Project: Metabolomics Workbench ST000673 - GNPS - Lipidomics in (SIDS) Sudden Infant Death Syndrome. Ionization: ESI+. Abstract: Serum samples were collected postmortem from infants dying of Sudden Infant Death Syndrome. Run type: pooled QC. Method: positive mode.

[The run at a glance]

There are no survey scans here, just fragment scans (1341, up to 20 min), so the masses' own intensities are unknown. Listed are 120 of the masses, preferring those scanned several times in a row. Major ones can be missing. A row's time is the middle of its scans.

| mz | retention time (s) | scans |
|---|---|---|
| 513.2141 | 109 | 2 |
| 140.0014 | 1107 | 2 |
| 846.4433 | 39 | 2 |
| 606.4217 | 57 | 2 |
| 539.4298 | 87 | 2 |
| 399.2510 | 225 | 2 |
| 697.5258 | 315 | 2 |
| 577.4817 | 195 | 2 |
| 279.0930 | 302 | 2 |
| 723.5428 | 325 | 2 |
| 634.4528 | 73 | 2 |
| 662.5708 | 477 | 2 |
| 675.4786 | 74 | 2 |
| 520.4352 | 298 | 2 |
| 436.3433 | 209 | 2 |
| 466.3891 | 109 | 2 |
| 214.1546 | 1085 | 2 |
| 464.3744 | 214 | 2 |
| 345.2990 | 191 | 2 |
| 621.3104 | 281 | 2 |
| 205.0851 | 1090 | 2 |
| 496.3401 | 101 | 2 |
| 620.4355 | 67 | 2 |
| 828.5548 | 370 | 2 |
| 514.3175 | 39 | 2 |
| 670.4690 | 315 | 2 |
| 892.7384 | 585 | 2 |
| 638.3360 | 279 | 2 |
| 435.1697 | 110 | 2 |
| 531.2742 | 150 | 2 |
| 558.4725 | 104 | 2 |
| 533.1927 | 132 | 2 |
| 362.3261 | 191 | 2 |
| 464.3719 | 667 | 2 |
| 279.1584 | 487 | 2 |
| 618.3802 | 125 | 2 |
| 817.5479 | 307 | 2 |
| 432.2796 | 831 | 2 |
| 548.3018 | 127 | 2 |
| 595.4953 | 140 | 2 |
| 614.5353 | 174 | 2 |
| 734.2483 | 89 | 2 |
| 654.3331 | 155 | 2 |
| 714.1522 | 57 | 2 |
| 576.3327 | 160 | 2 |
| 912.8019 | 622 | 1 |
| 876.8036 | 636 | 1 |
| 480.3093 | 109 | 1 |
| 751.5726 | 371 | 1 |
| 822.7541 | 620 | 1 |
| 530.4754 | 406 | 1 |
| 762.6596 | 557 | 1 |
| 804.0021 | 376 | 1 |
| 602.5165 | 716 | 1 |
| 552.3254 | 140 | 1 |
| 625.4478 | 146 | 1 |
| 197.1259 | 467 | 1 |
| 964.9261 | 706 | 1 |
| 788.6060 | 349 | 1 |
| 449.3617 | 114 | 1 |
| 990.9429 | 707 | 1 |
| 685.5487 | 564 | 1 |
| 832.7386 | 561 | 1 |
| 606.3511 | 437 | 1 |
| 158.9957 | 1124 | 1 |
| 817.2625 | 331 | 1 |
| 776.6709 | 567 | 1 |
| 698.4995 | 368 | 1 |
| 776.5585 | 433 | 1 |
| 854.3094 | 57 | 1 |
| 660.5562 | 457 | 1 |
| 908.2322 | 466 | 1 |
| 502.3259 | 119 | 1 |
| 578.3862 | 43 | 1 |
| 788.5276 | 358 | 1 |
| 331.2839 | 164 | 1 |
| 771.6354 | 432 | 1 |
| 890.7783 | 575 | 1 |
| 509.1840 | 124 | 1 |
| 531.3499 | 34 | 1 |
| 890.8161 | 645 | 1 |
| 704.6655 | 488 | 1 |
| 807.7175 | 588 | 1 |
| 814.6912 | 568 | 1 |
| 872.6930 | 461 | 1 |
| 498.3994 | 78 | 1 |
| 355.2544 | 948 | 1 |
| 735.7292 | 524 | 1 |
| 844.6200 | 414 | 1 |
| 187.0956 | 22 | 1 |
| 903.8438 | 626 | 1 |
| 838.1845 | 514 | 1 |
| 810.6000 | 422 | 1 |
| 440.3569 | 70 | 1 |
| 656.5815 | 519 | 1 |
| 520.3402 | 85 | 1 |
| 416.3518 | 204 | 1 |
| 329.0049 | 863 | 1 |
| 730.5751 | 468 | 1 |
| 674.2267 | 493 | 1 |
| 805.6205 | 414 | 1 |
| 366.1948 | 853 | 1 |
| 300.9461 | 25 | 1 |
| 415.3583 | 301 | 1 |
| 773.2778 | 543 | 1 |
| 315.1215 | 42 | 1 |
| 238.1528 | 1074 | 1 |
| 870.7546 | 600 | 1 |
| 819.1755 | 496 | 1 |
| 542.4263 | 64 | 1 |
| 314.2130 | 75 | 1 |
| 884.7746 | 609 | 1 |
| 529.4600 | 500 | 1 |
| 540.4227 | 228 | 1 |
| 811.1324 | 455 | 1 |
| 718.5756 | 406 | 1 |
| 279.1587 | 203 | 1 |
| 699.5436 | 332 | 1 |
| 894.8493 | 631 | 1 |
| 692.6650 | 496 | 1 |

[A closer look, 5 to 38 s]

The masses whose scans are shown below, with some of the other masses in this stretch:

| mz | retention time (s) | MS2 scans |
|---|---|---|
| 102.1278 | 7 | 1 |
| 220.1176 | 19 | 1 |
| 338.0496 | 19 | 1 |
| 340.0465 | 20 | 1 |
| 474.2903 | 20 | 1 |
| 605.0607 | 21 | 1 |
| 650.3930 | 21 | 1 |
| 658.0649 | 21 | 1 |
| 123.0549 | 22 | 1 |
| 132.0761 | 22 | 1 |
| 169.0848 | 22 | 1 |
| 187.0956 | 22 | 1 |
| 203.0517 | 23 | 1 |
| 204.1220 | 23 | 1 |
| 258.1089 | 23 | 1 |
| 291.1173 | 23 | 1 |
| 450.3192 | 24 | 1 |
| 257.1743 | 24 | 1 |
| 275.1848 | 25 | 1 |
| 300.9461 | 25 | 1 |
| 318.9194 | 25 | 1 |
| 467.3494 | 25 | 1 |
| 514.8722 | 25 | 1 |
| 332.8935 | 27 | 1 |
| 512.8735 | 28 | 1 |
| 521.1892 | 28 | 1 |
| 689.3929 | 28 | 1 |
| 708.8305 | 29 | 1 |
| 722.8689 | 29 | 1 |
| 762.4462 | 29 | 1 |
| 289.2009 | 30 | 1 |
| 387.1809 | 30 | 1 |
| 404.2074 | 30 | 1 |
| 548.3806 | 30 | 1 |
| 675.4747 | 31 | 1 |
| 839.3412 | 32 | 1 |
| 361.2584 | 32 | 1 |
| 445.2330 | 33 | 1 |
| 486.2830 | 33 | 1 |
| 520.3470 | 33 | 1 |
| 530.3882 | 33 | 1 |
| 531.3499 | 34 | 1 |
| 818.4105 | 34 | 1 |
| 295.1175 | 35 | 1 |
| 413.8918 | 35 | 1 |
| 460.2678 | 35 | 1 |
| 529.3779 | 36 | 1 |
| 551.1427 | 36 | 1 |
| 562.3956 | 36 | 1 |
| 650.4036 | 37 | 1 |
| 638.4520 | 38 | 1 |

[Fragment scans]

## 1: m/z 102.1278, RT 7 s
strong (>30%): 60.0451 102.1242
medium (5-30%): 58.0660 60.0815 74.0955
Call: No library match. Formula: undetermined. Precursor loses C3H6 to 60.0815. Small ions: 74.0955 C4H12N+, 60.0815 C3H10N+, 58.0660 C3H8N+.

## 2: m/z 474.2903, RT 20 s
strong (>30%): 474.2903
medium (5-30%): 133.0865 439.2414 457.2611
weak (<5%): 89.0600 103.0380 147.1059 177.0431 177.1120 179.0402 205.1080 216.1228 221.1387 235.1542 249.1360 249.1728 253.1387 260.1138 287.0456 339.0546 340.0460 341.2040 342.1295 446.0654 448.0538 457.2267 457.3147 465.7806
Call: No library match. Tentative formulas, best first: C24H44NO6S+ 0.19. Small ions: 133.0865 C6H13O3+, 103.0380 C4H7O3+, 89.0600 C4H9O2+. Possible markers: 133.0865 (polyethylene glycol unit).

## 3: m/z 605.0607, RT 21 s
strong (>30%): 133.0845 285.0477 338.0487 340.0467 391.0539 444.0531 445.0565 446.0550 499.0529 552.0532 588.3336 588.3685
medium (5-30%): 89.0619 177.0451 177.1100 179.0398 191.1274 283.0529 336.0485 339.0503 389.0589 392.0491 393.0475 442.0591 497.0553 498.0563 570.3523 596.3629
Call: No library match. Formula: undetermined.

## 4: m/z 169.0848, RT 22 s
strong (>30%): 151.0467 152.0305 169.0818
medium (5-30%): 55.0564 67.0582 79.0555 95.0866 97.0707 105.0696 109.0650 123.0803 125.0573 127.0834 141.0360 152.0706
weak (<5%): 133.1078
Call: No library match. Formula: undetermined. Precursor loses CH2O2 to 123.0803, CH2O2 + H2O to 105.0696. Small ions: 105.0696 C8H9+.

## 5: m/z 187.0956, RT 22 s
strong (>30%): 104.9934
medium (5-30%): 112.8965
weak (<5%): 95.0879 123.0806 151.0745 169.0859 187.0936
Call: The ion is C9H15O4+. A better scan would help confirm this. Much of the strong signal is not assigned to this ion.

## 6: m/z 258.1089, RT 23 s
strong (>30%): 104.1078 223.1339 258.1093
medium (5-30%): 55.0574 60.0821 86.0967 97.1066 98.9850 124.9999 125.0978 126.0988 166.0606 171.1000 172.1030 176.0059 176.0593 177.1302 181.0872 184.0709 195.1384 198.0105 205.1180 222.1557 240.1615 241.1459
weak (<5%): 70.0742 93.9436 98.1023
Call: Ion formula probably C8H21NO6P+.

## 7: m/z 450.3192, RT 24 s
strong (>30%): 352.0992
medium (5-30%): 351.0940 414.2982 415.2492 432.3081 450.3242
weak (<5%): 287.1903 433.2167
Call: The ion is C26H44NO5+. A better scan would help confirm this. Much of the strong signal is not assigned to this ion.

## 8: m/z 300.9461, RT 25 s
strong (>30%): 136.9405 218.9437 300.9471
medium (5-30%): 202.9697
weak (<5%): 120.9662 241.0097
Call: Reads as inorganic or metal-containing ion. Confidence 0.80.

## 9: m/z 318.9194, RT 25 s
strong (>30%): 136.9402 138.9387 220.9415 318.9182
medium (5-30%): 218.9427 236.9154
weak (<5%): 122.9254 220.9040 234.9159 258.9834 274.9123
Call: Reads as inorganic or metal-containing ion. Confidence 0.80.

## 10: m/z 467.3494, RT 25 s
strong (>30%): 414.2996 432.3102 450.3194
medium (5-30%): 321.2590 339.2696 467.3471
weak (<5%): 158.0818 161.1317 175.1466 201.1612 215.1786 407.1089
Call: Level 3: C26H43NO5 | [M+NH4]+ | Glycoursodeoxycholic acid or isomer | C1CC2C(C(O)CC3CC(O)CCC32C)C2CCC(C(C)CCC(=O)NCC(=O)O)C12C. Belongs to Lipids and lipid-like molecules > Steroids and steroid derivatives.
Assigned peaks:
- m/z 158.0818 C7H12NO3+
- m/z 161.1317 C12H17+
- m/z 201.1612 C10H21N2O2+
- m/z 215.1786 C16H23+
- m/z 321.2590 C24H33+
- m/z 339.2696 C24H35O+
- m/z 414.2996 C26H40NO3+ loss of 2 H2O + NH3
- m/z 432.3102 C26H42NO4+ loss of H2O + NH3
- m/z 450.3194 C26H44NO5+ loss of NH3
- m/z 467.3471 C26H47N2O5+ (precursor)

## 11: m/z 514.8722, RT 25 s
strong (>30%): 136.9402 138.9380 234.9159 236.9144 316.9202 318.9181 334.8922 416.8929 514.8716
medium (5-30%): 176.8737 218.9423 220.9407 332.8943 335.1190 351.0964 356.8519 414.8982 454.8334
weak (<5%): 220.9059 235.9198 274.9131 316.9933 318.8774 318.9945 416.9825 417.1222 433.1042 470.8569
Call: Reads as inorganic or metal-containing ion. Confidence 0.80.

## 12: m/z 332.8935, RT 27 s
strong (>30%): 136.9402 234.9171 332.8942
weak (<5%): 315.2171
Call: Reads as inorganic or metal-containing ion. A better scan would help confirm this. Confidence 0.77.

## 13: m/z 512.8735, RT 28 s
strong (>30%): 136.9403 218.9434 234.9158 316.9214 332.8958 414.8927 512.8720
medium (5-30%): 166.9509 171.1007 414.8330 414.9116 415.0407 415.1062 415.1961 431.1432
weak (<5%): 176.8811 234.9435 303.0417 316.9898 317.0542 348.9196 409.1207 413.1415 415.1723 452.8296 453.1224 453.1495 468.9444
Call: Reads as inorganic or metal-containing ion. Confidence 0.80.

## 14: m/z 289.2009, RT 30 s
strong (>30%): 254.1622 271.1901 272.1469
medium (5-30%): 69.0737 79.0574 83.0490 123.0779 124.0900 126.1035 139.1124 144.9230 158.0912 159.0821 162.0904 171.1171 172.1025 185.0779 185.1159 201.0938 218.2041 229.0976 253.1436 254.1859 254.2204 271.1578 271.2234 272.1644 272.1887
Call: Ion formula probably C15H29O5+. A better scan would help confirm this.

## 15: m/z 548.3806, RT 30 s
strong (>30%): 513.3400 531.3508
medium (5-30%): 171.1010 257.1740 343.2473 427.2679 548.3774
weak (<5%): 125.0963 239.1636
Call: Ion C28H54NO9+, likely [M+NH4]+ of C28H50O9; structure open. Confidence 0.83.
Assigned peaks:
- m/z 171.1010 C9H15O3+
- m/z 257.1740 C14H25O4+
- m/z 343.2473 C19H35O5+
- m/z 513.3400 C28H49O8+ loss of H2O + NH3
- m/z 531.3508 C28H51O9+ loss of NH3
- m/z 548.3774 C28H54NO9+ (precursor)

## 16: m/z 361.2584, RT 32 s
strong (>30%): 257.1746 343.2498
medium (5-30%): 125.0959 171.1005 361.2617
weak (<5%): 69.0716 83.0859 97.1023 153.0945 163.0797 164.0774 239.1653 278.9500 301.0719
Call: Ion formula probably C19H37O6+. This ion alone may not settle the call. Confidence 0.70.
Assigned peaks:
- m/z 125.0959 C8H13O+
- m/z 257.1746 C14H25O4+
- m/z 343.2498 C19H35O5+ loss of H2O
- m/z 361.2617 C19H37O6+ (precursor)

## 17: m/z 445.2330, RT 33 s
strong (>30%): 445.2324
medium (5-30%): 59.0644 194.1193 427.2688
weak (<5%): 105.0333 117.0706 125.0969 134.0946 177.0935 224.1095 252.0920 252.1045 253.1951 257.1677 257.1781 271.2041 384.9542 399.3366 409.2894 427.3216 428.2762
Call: The ion is C24H33N2O6+. This ion alone may not settle the call.

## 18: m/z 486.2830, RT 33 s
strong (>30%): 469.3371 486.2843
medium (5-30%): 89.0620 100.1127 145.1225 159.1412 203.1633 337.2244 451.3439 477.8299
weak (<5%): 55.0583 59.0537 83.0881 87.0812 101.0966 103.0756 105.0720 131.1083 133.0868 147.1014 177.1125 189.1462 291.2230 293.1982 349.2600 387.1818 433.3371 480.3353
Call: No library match. Formula: undetermined. Small ions: 133.0868 C6H13O3+, 101.0966 C6H13O+, 100.1127 C6H14N+, 87.0812 C5H11O+.

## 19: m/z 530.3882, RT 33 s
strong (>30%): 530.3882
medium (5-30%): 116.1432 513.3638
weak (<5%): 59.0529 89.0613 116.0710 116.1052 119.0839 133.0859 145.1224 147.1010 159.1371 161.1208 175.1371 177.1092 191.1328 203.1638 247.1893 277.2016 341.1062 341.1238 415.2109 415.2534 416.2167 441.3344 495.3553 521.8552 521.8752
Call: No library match. Formula: undetermined. Precursor loses NH3 to 513.3638. Small ions: 116.1432 C7H18N+, 116.0710 C5H10NO2+.

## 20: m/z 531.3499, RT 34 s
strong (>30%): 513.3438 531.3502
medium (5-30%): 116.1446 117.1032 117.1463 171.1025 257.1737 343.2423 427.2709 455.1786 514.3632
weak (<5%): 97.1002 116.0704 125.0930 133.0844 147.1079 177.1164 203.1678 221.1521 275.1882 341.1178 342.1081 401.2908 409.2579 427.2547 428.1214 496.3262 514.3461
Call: Comes out with scan 15, and the two masses fit one molecule, C28H50O9, as [M+NH4]+ there and [M+H]+ here. From this scan alone: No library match. Formula: undetermined. Small ions: 171.1025 C9H15O3+, 117.1032 C5H13N2O+.

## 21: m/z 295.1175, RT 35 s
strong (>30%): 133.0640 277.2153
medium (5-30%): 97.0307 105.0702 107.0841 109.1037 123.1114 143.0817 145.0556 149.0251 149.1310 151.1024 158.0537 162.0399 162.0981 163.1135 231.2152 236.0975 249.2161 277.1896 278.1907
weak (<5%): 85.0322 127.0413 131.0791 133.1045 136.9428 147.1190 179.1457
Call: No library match. Formula: undetermined. Precursor loses C6H10O5 to 133.0640. Small ions: 105.0702 C8H9+.

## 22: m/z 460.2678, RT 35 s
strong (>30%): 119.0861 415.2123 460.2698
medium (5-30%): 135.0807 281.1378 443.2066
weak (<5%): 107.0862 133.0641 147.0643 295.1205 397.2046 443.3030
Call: Ion formula probably C26H38NO6+. Confidence 0.59.
Assigned peaks:
- m/z 119.0861 C9H11+
- m/z 135.0807 C9H11O+
- m/z 281.1378 C15H21O5+
- m/z 415.2123 C24H31O6+ loss of C2H7N
- m/z 460.2698 C26H38NO6+ (precursor)

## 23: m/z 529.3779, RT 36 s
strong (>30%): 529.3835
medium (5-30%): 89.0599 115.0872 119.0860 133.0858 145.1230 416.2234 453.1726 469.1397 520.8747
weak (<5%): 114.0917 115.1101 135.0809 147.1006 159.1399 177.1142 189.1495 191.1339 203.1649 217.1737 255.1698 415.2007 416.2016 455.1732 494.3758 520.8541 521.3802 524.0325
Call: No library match. Formula: undetermined. Small ions: 145.1230 C8H17O2+, 135.0809 C9H11O+, 119.0860 C9H11+, 115.0872 C5H11N2O+, 114.0917 C6H12NO+, 89.0599 C4H9O2+. Possible markers: 89.0599 (polyethylene glycol unit).

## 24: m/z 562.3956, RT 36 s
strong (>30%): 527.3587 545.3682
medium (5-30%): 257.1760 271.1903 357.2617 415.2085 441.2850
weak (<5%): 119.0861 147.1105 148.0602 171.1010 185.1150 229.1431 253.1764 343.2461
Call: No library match. Formula: undetermined. Precursor loses NH3 to 545.3682, H2O + NH3 to 527.3587.

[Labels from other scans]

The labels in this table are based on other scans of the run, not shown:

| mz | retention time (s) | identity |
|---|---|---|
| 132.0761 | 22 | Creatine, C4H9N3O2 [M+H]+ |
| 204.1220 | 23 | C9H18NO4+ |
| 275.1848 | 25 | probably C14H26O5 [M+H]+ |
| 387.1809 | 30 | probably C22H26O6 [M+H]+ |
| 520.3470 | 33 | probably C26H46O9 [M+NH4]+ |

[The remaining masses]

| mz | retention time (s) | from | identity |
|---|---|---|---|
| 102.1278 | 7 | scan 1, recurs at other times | unknown (perhaps background, or a peak's tail) |
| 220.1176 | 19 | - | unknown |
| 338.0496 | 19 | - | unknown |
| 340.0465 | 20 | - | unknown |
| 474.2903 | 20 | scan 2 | unknown |
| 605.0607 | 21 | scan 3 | unknown |
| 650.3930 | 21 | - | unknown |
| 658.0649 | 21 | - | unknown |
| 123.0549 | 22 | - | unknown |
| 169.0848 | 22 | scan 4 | unknown |
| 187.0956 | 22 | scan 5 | probably C9H15O4+ (the spectrum may be mixed) |
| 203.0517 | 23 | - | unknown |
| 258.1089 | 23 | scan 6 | tentatively C8H21NO6P+ |
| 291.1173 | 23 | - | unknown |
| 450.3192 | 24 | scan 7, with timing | probably [M+H]+ of the molecule that gives 467.3494 (tentatively Glycoursodeoxycholic acid or an isomer) |
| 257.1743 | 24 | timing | probably [M+H-H2O]+ of the molecule that gives 275.1848 (C14H26O5) |
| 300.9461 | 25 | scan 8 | probably an inorganic or metal-containing ion |
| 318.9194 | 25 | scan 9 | probably an inorganic or metal-containing ion |
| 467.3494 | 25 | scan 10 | tentatively Glycoursodeoxycholic acid or an isomer, C26H43NO5 [M+NH4]+ |
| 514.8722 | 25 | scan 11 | probably an inorganic or metal-containing ion |
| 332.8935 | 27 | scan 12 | probably an inorganic or metal-containing ion |
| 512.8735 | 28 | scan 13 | probably an inorganic or metal-containing ion |
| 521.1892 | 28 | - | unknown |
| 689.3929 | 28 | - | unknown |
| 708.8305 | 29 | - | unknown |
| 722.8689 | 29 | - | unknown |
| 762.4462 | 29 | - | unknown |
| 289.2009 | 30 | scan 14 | tentatively C15H29O5+ |
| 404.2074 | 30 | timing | probably [M+NH4]+ of the molecule that gives 387.1809 (C22H26O6) |
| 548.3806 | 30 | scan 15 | probably C28H50O9 [M+NH4]+ |
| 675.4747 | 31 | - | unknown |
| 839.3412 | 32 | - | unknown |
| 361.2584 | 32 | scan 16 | tentatively C19H37O6+ |
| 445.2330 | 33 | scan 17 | probably C24H33N2O6+ |
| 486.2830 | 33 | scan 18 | unknown |
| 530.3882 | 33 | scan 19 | unknown |
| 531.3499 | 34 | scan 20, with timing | probably [M+H]+ of the molecule that gives 548.3806 (C28H50O9) |
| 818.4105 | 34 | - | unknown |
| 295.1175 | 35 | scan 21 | unknown |
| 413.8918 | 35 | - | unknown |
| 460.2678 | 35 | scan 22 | tentatively C26H38NO6+ |
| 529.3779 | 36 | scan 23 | unknown |
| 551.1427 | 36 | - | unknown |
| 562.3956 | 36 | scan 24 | unknown |
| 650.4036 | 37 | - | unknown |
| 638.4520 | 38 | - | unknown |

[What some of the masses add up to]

- At 25 s, 2 masses probably come from one molecule, C14H26O5: 275.1848 [M+H]+ and 257.1743 [M+H-H2O]+.
- At 25 s, 2 masses probably come from one molecule, tentatively Glycoursodeoxycholic acid or an isomer (C26H43NO5): 467.3494 [M+NH4]+ and 450.3192 [M+H]+.
- At 30 s, 2 masses probably come from one molecule, C22H26O6: 387.1809 [M+H]+ and 404.2074 [M+NH4]+.
- At 30 s, 2 masses probably come from one molecule, C28H50O9: 548.3806 [M+NH4]+ and 531.3499 [M+H]+.